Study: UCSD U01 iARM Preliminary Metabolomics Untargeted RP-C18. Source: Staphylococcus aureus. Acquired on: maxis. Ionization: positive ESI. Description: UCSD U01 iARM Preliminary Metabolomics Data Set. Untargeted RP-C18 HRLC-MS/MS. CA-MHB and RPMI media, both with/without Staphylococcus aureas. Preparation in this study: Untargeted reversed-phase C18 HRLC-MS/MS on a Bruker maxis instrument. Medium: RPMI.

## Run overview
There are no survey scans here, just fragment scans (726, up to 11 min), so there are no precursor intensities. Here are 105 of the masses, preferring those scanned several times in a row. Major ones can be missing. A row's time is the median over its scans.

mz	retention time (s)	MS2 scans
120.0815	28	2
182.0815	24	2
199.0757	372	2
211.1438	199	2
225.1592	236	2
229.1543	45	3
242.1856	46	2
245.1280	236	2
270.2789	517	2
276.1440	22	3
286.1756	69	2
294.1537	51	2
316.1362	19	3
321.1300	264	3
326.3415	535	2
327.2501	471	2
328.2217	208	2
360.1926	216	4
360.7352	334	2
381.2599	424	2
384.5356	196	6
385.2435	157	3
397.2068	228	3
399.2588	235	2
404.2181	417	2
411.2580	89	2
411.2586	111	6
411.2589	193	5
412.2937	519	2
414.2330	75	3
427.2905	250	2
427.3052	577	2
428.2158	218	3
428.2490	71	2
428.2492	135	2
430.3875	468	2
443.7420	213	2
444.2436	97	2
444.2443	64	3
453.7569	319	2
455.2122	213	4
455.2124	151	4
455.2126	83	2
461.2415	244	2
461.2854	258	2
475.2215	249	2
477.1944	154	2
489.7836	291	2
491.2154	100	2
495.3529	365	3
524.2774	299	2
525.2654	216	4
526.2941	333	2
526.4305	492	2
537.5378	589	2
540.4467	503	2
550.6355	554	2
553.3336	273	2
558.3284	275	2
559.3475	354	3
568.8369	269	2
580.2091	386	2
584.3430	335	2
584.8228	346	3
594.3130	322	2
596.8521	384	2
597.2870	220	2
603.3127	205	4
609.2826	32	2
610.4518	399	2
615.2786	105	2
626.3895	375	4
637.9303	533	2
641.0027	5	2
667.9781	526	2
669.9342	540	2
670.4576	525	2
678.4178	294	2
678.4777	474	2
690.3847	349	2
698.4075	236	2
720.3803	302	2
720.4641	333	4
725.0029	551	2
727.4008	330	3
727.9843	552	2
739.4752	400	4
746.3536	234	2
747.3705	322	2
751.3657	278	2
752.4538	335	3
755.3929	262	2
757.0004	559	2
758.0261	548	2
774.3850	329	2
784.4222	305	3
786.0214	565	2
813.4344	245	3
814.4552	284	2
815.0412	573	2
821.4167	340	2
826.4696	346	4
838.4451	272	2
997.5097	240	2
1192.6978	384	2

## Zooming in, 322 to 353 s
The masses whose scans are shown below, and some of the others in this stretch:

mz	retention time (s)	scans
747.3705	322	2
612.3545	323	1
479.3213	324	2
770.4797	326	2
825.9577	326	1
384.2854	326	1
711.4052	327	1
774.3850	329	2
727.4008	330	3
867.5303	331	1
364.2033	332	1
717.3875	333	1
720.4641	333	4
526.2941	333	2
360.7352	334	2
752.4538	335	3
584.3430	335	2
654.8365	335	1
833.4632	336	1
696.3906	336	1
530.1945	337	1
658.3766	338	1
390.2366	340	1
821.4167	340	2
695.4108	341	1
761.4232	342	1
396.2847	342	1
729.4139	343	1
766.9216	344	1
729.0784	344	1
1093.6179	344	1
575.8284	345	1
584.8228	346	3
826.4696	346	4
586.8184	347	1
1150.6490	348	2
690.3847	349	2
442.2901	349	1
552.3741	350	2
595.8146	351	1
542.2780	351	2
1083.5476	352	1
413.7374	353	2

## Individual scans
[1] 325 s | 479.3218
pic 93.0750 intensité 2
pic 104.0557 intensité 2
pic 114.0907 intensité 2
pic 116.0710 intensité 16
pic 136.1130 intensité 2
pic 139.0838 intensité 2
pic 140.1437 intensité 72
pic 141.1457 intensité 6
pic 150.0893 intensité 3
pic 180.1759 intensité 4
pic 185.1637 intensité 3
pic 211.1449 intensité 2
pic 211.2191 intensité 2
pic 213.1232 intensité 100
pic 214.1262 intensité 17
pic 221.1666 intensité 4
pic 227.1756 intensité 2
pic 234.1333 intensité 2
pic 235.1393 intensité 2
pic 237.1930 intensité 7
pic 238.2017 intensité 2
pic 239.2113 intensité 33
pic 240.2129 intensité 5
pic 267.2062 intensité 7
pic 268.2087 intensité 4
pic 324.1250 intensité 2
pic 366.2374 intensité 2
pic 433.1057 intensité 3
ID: Ion C25H43N4O5+, likely [M+H]+ of C25H42N4O5; structure open.
Peak assignments:
116.0710: C5H10NO2+
140.1437: C9H18N+
213.1232: C10H17N2O3+
237.1930: C9H25N4O3+
239.2113: C14H27N2O+
268.2087: C19H26N+

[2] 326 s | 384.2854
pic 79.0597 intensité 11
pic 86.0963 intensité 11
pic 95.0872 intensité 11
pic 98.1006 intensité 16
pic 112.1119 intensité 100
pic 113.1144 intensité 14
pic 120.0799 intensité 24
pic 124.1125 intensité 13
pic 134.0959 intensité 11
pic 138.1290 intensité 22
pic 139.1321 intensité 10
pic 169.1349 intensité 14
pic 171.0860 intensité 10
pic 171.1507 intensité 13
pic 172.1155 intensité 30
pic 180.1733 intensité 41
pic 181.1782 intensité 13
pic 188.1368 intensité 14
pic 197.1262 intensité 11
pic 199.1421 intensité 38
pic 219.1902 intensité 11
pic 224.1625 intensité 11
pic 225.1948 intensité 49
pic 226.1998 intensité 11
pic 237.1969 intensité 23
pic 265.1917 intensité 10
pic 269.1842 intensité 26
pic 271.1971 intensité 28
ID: Fragments with one fitting formula: 138.1290 C9H16N+, 112.1119 C7H14N+, 95.0872 C7H11+, 86.0963 C5H12N+. Candidate ion formulas, none certain: C20H38N3O4+ 0.22. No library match.

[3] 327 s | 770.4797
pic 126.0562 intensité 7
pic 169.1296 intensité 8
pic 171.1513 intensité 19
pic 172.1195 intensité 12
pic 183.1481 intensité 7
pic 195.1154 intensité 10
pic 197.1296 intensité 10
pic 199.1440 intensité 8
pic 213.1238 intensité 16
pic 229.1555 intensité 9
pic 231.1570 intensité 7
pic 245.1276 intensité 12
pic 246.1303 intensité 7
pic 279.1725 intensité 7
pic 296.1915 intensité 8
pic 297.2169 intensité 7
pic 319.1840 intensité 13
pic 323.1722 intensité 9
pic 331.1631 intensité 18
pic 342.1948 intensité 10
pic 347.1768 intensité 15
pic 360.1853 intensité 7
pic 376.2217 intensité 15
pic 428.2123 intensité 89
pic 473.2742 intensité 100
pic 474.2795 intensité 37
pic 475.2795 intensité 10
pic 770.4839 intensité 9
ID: Ion C40H64N7O8+, likely [M+H]+ of C40H63N7O8; structure open. Likely class: Polypeptides. This scan alone may not settle the call.
Peak assignments:
126.0562: C6H8NO2+
171.1513: C9H19N2O+
172.1195: C6H14N5O+
197.1296: C10H17N2O2+
199.1440: C10H19N2O2+
213.1238: C10H17N2O3+
229.1555: C11H21N2O3+
231.1570: C8H19N6O2+
770.4839: precursor
Candidates for C40H63N7O8 [M+H]+, with the chance of each:
CC(C)CC(NC(=O)C(Cc1ccccc1)NC(=O)C1CCCN1C(=O)C1CCCN1C(=O)C(NC(=O)C(NC(=O)C(N)C(C)C)C(C)C)C(C)C)C(=O)O (in silico): 13%
something else: 87%

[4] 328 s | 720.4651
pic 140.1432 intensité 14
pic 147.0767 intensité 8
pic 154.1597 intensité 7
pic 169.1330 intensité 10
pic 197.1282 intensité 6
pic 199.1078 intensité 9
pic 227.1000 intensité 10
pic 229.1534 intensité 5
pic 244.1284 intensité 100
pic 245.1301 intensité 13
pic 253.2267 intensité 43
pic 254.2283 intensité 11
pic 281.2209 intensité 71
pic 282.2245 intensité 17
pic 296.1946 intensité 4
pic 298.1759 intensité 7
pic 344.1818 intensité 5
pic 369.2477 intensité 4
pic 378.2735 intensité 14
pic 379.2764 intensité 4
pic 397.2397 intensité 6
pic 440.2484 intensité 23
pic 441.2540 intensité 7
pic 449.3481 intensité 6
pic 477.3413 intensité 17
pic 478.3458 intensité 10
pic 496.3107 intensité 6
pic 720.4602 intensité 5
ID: Fragments with one fitting formula: 154.1597 C10H20N+, 140.1432 C9H18N+. No confident formula. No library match.

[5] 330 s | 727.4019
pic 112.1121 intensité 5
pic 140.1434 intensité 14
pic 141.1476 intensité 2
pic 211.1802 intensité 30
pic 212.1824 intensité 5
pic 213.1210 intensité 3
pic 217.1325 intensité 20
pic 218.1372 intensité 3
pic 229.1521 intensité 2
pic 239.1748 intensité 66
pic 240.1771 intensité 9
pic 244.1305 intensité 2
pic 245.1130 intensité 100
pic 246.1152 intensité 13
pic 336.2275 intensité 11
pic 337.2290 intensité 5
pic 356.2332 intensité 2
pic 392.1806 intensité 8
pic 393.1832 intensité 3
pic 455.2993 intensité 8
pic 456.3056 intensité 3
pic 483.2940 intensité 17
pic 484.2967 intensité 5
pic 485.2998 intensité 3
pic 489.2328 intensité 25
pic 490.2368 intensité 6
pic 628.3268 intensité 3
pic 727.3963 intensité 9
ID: Tentative composition C37H55N6O9+.
Peak assignments:
112.1121: C7H14N+
140.1434: C9H18N+
211.1802: C12H23N2O+

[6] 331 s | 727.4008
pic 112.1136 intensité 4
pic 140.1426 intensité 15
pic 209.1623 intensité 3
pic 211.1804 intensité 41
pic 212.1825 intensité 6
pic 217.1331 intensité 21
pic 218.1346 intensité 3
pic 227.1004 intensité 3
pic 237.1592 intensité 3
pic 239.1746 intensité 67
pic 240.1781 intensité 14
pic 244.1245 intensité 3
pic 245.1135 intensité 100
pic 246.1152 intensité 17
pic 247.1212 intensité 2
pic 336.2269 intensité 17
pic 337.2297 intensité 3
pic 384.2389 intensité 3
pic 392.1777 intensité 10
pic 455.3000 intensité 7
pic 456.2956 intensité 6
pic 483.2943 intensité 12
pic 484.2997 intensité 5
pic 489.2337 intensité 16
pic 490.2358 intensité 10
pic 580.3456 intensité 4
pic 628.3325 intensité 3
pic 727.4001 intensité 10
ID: Tentative composition C37H55N6O9+.
Peak assignments:
140.1426: C9H18N+
211.1804: C12H23N2O+
217.1331: C13H17N2O+
727.4001: precursor

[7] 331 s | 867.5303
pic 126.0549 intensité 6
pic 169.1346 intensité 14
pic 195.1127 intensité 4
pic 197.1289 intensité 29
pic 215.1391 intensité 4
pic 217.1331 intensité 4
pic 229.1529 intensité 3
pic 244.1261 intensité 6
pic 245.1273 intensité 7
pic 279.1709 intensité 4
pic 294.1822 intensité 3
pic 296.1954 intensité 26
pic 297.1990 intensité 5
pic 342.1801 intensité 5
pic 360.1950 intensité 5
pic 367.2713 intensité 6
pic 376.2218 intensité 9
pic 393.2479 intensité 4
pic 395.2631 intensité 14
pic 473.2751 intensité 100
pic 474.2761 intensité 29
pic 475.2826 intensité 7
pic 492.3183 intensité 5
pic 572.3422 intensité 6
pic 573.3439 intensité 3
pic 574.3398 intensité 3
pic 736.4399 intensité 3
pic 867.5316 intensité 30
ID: Ion C45H71N8O9+, likely [M+H]+ of C45H70N8O9; structure open.
Peak assignments:
126.0549: C6H8NO2+
169.1346: C9H17N2O+
197.1289: C10H17N2O2+
217.1331: C13H17N2O+
244.1261: C5H18N5O6+
867.5316: precursor

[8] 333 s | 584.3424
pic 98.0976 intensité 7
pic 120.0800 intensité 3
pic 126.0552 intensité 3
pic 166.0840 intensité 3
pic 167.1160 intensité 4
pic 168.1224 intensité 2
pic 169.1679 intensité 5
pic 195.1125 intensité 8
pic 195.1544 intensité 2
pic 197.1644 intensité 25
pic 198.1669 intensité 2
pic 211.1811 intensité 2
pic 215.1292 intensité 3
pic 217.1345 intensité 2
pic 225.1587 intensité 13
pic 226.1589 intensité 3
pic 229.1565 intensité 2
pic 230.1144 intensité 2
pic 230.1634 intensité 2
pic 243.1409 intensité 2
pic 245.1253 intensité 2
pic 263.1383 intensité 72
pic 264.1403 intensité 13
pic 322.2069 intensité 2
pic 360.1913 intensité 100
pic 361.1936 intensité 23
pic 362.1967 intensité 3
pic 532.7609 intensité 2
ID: Ion C31H46N5O6+, likely [M+H]+ of C31H45N5O6; structure open. Likely class: Polypeptides.
Peak assignments:
98.0976: C6H12N+
195.1125: C10H15N2O2+
197.1644: C11H21N2O+

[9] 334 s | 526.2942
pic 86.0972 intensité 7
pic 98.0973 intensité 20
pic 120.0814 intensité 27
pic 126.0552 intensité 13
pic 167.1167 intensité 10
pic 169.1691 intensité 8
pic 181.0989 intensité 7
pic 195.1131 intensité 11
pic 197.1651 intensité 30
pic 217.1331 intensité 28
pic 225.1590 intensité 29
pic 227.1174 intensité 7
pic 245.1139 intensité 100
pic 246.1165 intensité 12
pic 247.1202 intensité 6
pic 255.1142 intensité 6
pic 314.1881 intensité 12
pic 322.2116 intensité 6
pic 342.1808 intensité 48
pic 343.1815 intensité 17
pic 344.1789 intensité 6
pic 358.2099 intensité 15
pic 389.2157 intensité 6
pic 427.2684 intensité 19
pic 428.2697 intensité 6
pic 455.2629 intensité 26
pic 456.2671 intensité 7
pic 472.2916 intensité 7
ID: Fragments with one fitting formula: 169.1691 C10H21N2+, 98.0973 C6H12N+, 86.0972 C5H12N+. No confident formula. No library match.

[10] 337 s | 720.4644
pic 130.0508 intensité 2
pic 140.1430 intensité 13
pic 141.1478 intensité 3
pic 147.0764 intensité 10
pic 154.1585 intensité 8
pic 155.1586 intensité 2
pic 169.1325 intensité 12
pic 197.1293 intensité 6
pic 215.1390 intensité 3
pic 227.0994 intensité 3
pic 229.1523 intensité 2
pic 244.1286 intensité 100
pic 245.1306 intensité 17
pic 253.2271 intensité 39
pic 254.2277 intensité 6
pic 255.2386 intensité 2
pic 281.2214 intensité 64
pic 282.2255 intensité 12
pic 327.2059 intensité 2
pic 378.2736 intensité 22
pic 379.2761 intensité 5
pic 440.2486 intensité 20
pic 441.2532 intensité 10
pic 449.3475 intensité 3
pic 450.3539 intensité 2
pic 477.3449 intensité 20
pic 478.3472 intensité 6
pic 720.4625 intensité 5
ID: Fragments with one fitting formula: 154.1585 C10H20N+, 140.1430 C9H18N+. No confident formula. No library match.

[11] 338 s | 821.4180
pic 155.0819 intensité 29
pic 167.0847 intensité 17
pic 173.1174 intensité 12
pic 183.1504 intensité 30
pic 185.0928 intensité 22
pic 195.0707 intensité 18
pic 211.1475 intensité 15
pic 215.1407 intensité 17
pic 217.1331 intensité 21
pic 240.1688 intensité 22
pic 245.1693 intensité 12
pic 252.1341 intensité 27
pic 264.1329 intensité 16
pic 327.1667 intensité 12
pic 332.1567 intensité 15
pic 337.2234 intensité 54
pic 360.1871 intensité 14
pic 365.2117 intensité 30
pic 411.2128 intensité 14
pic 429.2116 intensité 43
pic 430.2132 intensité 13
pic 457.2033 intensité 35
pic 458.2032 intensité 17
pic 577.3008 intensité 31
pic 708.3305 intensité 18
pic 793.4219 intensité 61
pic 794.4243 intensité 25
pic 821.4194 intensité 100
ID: Ion C41H57N8O10+, likely [M+H]+ of C41H56N8O10; structure open. This scan alone may not settle the call.
Peak assignments:
155.0819: C7H11N2O2+
167.0847: C13H11+
173.1174: C9H17O3+
183.1504: C10H19N2O+
185.0928: C8H13N2O3+
211.1475: C16H19+
215.1407: C10H19N2O3+
217.1331: C13H17N2O+
793.4219: C40H57N8O9+
821.4194: precursor

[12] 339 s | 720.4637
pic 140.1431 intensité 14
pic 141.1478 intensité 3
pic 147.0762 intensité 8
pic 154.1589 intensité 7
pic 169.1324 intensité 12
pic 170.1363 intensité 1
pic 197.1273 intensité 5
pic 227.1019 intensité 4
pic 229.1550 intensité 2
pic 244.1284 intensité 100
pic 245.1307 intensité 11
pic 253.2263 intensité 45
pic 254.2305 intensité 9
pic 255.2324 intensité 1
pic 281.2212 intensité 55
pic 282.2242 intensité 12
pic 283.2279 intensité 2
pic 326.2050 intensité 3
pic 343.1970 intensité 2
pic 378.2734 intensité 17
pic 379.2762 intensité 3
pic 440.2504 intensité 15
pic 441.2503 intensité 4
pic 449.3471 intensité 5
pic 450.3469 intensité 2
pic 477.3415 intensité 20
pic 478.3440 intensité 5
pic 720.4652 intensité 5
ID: Fragments with one fitting formula: 154.1589 C10H20N+, 140.1431 C9H18N+. No confident formula. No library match.

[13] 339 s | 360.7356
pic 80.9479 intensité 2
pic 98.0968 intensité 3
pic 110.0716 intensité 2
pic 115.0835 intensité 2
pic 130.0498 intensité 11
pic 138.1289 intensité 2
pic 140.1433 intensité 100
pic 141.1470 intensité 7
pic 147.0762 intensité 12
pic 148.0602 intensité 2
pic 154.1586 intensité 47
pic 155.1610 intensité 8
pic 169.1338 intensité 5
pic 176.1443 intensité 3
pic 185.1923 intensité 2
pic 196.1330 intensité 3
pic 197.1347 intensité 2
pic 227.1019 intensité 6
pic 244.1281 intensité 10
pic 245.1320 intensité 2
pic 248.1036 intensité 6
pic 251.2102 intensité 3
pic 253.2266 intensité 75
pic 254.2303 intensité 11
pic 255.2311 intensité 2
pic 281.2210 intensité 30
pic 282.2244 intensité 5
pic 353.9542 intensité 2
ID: Fragments with one fitting formula: 154.1586 C10H20N+, 140.1433 C9H18N+. No confident formula. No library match.

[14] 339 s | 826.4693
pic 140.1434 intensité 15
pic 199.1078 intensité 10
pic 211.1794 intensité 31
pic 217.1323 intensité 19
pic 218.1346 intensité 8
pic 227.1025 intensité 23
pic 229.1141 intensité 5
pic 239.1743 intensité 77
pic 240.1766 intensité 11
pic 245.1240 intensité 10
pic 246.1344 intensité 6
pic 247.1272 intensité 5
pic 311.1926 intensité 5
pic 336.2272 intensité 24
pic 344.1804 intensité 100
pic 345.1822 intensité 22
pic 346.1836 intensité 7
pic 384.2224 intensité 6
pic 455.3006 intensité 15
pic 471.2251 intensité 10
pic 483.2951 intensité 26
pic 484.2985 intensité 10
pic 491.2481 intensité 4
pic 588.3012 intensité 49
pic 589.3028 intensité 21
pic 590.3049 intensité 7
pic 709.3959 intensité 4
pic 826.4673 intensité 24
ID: Ion C42H64N7O10+, likely [M+H]+ of C42H63N7O10; structure open. This scan alone may not settle the call.
Peak assignments:
140.1434: C9H18N+
199.1078: C9H15N2O3+
229.1141: C5H17N4O6+
247.1272: C10H19N2O5+
311.1926: C11H27N4O6+
826.4673: precursor

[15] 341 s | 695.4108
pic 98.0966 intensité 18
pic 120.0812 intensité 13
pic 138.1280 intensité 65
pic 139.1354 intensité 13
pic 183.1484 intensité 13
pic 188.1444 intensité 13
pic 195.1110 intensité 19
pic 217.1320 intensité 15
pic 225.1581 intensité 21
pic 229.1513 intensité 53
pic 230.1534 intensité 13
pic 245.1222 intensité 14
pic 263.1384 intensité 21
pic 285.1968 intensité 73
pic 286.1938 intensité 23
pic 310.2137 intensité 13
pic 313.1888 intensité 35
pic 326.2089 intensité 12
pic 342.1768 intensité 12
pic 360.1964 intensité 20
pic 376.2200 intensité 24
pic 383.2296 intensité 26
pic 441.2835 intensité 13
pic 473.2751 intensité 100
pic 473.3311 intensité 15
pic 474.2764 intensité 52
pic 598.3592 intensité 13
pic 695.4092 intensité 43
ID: Fragments with one fitting formula: 98.0966 C6H12N+. No confident formula. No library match.

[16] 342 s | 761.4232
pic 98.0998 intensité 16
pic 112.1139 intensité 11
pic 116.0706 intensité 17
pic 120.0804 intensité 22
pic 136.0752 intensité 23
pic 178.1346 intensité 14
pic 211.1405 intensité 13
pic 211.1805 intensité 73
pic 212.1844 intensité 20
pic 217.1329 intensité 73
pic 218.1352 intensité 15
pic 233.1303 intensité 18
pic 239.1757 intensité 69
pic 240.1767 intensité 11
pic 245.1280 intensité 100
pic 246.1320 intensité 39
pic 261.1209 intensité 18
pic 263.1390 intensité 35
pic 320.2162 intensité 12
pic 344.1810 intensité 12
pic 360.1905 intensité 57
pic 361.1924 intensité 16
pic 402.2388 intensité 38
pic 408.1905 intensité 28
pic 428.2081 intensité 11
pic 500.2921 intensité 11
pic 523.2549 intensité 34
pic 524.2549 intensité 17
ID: Fragments with one fitting formula: 116.0706 C5H10NO2+, 112.1139 C7H14N+. No confident formula. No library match.

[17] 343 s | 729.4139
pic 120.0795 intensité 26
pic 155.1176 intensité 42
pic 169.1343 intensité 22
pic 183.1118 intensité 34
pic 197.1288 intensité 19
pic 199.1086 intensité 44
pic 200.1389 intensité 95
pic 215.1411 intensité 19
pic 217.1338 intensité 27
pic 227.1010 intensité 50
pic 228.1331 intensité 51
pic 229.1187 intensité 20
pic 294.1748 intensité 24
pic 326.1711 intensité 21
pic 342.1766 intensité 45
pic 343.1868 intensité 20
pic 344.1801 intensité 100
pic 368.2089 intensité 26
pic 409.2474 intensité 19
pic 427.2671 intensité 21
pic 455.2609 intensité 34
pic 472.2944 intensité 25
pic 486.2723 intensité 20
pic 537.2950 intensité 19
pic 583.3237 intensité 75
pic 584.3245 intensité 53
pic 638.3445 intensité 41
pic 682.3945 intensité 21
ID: No confident formula. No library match.

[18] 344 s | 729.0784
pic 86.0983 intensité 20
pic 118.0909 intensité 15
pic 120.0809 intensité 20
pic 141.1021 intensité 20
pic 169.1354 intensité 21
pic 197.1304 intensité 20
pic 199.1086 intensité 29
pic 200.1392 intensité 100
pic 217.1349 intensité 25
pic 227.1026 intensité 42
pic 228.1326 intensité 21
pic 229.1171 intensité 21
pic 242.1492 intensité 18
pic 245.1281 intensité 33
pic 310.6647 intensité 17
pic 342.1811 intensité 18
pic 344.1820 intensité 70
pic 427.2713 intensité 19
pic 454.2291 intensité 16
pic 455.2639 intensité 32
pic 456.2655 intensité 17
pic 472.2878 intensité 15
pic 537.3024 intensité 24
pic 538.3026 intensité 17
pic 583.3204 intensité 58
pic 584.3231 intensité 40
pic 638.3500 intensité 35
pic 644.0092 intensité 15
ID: Fragments with one fitting formula: 86.0983 C5H12N+. Possible markers: 86.0983 (leucine or isoleucine immonium). No confident formula. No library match.

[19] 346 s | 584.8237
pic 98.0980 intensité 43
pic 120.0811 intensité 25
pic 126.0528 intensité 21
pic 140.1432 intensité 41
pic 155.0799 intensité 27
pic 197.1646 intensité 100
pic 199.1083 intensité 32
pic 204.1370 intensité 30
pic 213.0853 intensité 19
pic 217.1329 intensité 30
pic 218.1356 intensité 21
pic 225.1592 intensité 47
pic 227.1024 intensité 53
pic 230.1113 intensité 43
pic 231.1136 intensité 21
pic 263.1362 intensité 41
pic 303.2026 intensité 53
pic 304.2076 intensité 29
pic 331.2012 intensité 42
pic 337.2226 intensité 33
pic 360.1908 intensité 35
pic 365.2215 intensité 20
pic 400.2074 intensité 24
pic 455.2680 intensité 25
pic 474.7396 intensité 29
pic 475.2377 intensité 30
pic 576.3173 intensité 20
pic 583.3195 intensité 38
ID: Fragments with one fitting formula: 140.1432 C9H18N+, 98.0980 C6H12N+. No confident formula. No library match.

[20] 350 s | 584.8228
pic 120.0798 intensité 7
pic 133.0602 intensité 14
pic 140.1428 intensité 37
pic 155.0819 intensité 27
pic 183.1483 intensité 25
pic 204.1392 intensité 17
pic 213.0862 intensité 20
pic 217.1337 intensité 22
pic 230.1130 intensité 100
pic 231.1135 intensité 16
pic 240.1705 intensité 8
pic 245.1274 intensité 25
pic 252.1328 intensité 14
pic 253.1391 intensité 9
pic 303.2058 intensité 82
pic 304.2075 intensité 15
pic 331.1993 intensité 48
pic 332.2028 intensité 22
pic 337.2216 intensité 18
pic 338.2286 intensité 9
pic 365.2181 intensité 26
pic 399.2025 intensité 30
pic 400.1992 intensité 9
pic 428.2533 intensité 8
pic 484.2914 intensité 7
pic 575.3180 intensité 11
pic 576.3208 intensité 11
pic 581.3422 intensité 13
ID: Fragments with one fitting formula: 140.1428 C9H18N+. No confident formula. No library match.

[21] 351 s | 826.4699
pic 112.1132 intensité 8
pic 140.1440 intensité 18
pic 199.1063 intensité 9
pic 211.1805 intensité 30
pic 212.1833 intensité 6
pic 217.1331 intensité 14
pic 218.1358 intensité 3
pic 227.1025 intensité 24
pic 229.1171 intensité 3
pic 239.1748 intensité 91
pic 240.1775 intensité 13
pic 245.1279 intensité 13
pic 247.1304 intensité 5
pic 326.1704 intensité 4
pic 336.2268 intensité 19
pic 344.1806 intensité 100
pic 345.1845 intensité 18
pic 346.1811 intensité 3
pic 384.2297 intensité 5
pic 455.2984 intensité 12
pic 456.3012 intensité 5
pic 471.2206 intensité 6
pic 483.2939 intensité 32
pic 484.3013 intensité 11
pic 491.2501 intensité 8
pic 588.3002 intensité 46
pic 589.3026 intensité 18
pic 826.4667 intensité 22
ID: Ion C42H64N7O10+, likely [M+H]+ of C42H63N7O10; structure open. Likely class: Carboxylic acids and derivatives.
Peak assignments:
112.1132: C7H14N+
140.1440: C9H18N+
211.1805: C12H23N2O+
217.1331: C13H17N2O+
826.4667: precursor

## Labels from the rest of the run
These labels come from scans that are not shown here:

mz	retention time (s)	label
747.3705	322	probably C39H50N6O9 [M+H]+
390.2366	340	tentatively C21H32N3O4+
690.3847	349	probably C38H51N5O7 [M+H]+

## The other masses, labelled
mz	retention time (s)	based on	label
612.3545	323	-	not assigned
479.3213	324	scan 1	probably C25H42N4O5 [M+H]+
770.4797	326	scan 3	probably C40H63N7O8 [M+H]+
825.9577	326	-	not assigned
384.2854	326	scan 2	not assigned
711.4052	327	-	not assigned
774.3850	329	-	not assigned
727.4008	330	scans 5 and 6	tentatively C37H55N6O9+
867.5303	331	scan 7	probably C45H70N8O9 [M+H]+
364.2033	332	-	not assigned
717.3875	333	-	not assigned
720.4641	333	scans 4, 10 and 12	not assigned
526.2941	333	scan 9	not assigned
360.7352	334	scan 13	not assigned
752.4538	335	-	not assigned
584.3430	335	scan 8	probably C31H45N5O6 [M+H]+
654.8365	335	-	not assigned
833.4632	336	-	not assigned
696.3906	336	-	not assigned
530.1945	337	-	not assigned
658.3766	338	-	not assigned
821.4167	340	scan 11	probably C41H56N8O10 [M+H]+
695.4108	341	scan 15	not assigned
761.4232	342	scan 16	not assigned
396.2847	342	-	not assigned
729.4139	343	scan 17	not assigned
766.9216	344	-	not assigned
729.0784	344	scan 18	not assigned
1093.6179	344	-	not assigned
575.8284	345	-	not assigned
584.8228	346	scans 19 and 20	not assigned
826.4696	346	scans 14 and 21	probably C42H63N7O10 [M+H]+
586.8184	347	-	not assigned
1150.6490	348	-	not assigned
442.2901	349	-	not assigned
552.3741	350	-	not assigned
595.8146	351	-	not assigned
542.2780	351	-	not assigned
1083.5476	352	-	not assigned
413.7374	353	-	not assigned